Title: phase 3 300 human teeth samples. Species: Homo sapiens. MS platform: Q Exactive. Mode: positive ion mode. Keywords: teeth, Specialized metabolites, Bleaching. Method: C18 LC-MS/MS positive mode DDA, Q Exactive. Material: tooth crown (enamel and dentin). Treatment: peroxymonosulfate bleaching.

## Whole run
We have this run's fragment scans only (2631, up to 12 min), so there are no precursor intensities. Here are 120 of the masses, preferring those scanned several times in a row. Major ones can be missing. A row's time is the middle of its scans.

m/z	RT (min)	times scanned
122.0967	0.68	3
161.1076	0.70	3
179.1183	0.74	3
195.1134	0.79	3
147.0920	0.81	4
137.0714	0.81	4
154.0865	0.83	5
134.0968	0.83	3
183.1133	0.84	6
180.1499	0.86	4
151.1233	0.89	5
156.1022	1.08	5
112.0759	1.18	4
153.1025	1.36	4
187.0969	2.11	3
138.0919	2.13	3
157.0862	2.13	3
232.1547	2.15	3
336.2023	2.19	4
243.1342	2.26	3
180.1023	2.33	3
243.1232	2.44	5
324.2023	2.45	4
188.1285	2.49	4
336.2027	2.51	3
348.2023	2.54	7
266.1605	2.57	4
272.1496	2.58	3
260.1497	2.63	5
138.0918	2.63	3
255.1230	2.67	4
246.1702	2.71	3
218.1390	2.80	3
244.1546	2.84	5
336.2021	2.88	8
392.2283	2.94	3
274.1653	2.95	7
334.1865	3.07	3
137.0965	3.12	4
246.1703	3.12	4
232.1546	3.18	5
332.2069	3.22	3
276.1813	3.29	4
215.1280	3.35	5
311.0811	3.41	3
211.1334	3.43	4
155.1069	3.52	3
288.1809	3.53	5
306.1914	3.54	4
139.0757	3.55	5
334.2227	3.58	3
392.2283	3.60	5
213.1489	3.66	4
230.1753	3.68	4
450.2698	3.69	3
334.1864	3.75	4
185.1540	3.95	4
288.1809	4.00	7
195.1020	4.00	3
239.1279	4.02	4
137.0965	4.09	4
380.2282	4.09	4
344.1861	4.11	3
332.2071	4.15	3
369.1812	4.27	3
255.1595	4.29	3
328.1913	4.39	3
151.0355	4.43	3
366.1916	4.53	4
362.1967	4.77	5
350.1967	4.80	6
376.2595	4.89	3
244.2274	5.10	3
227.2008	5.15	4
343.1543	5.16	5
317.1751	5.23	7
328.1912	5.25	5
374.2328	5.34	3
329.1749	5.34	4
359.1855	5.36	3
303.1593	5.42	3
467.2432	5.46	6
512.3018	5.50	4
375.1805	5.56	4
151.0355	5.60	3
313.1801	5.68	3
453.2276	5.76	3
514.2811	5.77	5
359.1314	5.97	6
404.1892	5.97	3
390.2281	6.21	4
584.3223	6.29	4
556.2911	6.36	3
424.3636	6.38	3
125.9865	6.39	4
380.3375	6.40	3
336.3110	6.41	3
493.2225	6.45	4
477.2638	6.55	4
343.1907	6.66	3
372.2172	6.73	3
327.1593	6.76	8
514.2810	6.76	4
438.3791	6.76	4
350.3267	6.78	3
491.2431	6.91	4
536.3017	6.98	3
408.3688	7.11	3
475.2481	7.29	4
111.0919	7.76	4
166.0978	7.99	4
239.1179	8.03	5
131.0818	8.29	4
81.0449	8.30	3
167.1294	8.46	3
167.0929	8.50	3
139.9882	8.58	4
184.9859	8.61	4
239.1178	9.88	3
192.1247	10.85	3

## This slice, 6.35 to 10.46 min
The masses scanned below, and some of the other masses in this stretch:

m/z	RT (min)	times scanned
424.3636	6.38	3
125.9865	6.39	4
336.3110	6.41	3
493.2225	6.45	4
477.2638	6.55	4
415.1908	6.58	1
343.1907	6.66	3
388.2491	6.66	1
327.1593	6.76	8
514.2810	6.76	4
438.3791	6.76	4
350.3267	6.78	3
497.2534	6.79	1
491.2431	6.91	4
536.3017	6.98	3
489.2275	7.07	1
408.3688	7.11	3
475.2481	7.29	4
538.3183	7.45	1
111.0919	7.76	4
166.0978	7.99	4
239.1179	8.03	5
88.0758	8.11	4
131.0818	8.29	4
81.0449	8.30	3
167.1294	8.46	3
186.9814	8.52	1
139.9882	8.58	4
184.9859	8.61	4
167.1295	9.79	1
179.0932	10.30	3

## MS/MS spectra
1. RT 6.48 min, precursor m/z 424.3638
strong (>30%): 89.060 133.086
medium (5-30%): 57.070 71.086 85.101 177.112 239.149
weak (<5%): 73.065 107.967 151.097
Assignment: Tentatively Laureth-5, CCCCCCCCCCCCOCCOCCOCCOCCOCCO or a related isomer (C22H46O6, [M+NH4]+). (p = 0.68). Class: Organooxygen compounds.
Peak formulas, by exact mass: 57.070: C4H9+ | 71.086: C5H11+ | 85.101: C6H13+ | 239.149: C10H23O6+ (C12H27N lost)

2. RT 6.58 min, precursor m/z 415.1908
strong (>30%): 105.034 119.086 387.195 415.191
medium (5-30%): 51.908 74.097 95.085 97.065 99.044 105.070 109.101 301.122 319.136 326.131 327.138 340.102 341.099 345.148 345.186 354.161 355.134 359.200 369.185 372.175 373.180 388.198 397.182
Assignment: Tentative composition C27H27O4+. (p = 0.54).
Peak formulas, by exact mass: 95.085: C7H11+ | 97.065: C6H9O+ | 99.044: C5H7O2+ | 105.034: C7H5O+ | 105.070: C8H9+ | 109.101: C8H13+ | 119.086: C9H11+ | 326.131: C23H18O2+• | 327.138: C23H19O2+ (C4H8O2 lost) | 345.186: C24H25O2+ (C3H2O2 lost) | 355.134: C24H19O3+ (C3H8O lost) | 369.185: C26H25O2+ (CH2O2 lost) | 373.180: C25H25O3+ (C2H2O lost) | 387.195: C26H27O3+ (CO lost) | 415.191: C27H27O4+ (precursor)

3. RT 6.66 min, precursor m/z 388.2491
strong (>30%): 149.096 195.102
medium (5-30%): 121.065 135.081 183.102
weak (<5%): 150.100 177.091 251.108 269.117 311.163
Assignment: Ranked ion formulas (unconfirmed): C23H34NO4+, score 0.87. The first would be C23H33NO4 as [M+H]+. If C23H34NO4+: peaks explained: 195.102 C11H15O3+, 183.102 C10H15O3+, 149.096 C10H13O+, 135.081 C9H11O+, 121.065 C8H9O+.

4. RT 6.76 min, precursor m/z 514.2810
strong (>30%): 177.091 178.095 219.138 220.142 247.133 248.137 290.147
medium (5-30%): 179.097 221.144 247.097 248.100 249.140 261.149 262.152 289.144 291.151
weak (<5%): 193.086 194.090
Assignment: [M+NH4]+ of C29H36O7; probably C=C(C)C(=O)OCCOCCOc1ccc(C(C)(C)c2ccc(OCCOC(=O)C(=C)C)cc2)cc1 or a near isomer. This scan alone may not settle the call. (p = 0.83).
Peak formulas, by exact mass: 177.091: C11H13O2+ | 219.138: C14H19O2+ | 247.097: C14H15O4+ | 247.133: C15H19O3+ | 261.149: C16H21O3+ | 289.144: C17H21O4+
Structure candidates for C29H36O7 [M+NH4]+, most likely first: C=C(C)C(=O)OCCOCCOc1ccc(C(C)(C)c2ccc(OCCOC(=O)C(=C)C)cc2)cc1 0.36 | other 0.64

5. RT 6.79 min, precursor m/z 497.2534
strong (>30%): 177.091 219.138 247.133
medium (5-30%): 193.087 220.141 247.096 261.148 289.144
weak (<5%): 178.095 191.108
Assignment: Comes out with scan 4, and the two masses fit one molecule, C29H36O7, as [M+NH4]+ there and [M+H]+ here. The ion is then C29H37O7+.
Peak formulas, by exact mass: 177.091: C11H13O2+ | 191.108: C12H15O2+ | 193.087: C11H13O3+ | 219.138: C14H19O2+ | 247.096: C14H15O4+ | 247.133: C15H19O3+ | 261.148: C16H21O3+ | 289.144: C17H21O4+

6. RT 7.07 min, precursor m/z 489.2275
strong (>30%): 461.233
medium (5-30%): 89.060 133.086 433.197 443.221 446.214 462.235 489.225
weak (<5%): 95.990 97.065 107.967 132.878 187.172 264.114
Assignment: Ranked ion formulas (unconfirmed): C22H37N2O8S+, score 0.09. Mass differences fit CO to 461.233. Fragments with one fitting formula: 133.086 C6H13O3+, 89.060 C4H9O2+.

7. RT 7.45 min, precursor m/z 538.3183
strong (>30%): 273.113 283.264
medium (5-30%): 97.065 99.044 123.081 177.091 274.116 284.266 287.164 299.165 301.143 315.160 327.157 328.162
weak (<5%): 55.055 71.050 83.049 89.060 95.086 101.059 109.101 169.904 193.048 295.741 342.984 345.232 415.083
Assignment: Fragments with one fitting formula: 99.044 C5H7O2+, 97.065 C6H9O+.

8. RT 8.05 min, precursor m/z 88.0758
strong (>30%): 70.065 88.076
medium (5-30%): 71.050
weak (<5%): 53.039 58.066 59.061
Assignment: C4H10NO+; most likely C4H9NO as [M+H]+. No structure assigned. This scan alone may not settle the call. (p = 0.84).
Peak formulas, by exact mass: 53.039: C4H5+ (H2O + NH3 lost) | 70.065: C4H8N+ (H2O lost) | 71.050: C4H7O+ (NH3 lost) | 88.076: C4H10NO+ (precursor)
Structure candidates for C4H9NO [M+H]+, most likely first: 3-methylazetidin-2-ol, CC1CNC1O 0.24 | 3-aminobut-3-en-2-ol, C=C(N)C(C)O 0.15 | 1-aminocyclobutan-1-ol, NC1(O)CCC1 0.06 | 2-(1-Aziridinyl)ethanol, OCCN1CC1 0.04 | other 0.51

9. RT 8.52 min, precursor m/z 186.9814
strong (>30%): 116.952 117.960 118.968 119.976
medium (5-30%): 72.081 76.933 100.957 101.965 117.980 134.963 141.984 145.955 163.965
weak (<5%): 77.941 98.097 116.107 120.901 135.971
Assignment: Likely inorganic or metal-containing ion. (p = 0.80)

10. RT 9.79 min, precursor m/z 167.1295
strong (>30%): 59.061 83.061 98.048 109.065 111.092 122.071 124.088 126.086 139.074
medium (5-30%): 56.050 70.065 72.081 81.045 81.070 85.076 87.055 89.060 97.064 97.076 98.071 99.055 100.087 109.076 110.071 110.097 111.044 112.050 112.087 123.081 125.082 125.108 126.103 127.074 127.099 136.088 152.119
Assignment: The ion is C8H15N4+. (p = 0.91).
Peak formulas, by exact mass: 56.050: C3H6N+ (C5H9N3 lost) | 59.061: C2H7N2+ (C6H8N2 lost) | 70.065: C4H8N+ (C4H7N3 lost) | 72.081: C4H10N+ (C4H5N3 lost) | 81.045: C4H5N2+ (C4H10N2 lost) | 81.070: C6H9+ (C2H6N4 lost) | 83.061: C4H7N2+ (C4H8N2 lost) | 85.076: C4H9N2+ (C4H6N2 lost) | 97.076: C5H9N2+ (C3H6N2 lost) | 98.071: C4H8N3+ (C4H7N lost) | 100.087: C4H10N3+ (C4H5N lost) | 109.076: C6H9N2+ (C2H6N2 lost) | 110.071: C5H8N3+ (C3H7N lost) | 110.097: C7H12N+ (CH3N3 lost) | 111.092: C6H11N2+ (C2H4N2 lost) | 112.087: C5H10N3+ (C3H5N lost) | 122.071: C6H8N3+ (C2H7N lost) | 124.088: C6H10N3+ (C2H5N lost) | 125.082: C5H9N4+ (C3H6 lost) | 125.108: C7H13N2+ (CH2N2 lost) | 126.103: C6H12N3+ (C2H3N lost) | 127.099: C5H11N4+ (C3H4 lost) | 136.088: C7H10N3+ (CH5N lost)

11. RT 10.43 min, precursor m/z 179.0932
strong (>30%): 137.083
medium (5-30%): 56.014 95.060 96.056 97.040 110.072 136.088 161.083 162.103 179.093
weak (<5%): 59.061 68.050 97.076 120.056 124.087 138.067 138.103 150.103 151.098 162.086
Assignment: C8H11N4O+; most likely C8H10N4O as [M+H]+. No structure assigned. (p = 0.82).
Peak formulas, by exact mass: 56.014: C2H2NO+ (C6H9N3 lost) | 59.061: C2H7N2+ (C6H4N2O lost) | 95.060: C5H7N2+ (C3H4N2O lost) | 96.056: C4H6N3+ (C4H5NO lost) | 97.040: C4H5N2O+ (C4H6N2 lost) | 97.076: C5H9N2+ (C3H2N2O lost) | 110.072: C5H8N3+ (C3H3NO lost) | 136.088: C7H10N3+ (HNCO lost) | 137.083: C6H9N4+ (C2H2O lost) | 138.067: C6H8N3O+ (C2H3N lost) | 151.098: C7H11N4+ (CO lost) | 161.083: C8H9N4+ (H2O lost) | 179.093: C8H11N4O+ (precursor)
Structure candidates for C8H10N4O [M+H]+, most likely first: N-[(Z)-1-pyrazin-2-ylethylideneamino]acetamide, CC(=O)NN=C(C)c1cnccn1 0.11 | other 0.89

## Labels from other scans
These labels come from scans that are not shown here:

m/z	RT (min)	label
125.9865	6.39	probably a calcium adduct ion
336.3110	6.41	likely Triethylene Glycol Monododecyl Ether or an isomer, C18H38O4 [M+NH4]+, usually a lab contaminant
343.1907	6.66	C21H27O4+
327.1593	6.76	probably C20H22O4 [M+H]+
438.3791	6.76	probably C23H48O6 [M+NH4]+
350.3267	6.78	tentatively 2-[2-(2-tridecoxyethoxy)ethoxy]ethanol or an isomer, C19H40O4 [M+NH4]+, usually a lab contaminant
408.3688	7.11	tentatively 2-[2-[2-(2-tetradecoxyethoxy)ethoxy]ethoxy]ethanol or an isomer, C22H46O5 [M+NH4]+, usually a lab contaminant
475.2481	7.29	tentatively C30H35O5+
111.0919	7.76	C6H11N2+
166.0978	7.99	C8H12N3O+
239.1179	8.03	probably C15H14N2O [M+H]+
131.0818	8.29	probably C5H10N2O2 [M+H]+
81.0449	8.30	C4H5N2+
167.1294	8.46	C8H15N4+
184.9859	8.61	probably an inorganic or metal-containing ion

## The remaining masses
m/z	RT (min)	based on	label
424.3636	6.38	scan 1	tentatively Laureth-5 or an isomer, C22H46O6 [M+NH4]+, usually a lab contaminant
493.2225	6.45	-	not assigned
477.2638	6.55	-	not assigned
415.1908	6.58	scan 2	tentatively C27H27O4+
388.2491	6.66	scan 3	not assigned
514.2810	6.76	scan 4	likely C=C(C)C(=O)OCCOCCOc1ccc(C(C)(C)c2ccc(OCCOC(=O)C(=C)C)cc2)cc1 or an isomer, C29H36O7 [M+NH4]+, usually a lab contaminant
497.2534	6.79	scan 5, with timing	probably [M+H]+ of the molecule that gives 514.2810 (C29H36O7), usually a lab contaminant
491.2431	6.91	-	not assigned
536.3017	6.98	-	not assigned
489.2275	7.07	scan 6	not assigned
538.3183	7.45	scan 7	not assigned
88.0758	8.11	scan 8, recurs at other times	probably C4H9NO [M+H]+ (perhaps background, or a peak's tail)
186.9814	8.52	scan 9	probably an inorganic or metal-containing ion
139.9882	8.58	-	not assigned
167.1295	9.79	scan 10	C8H15N4+
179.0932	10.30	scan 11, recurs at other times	probably C8H10N4O [M+H]+ (perhaps background, or a peak's tail)

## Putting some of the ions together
- At 6.76 min, 2 masses probably come from one molecule, likely C=C(C)C(=O)OCCOCCOc1ccc(C(C)(C)c2ccc(OCCOC(=O)C(=C)C)cc2)cc1 or an isomer (C29H36O7), usually a lab contaminant: 514.2810 [M+NH4]+ and 497.2534 [M+H]+.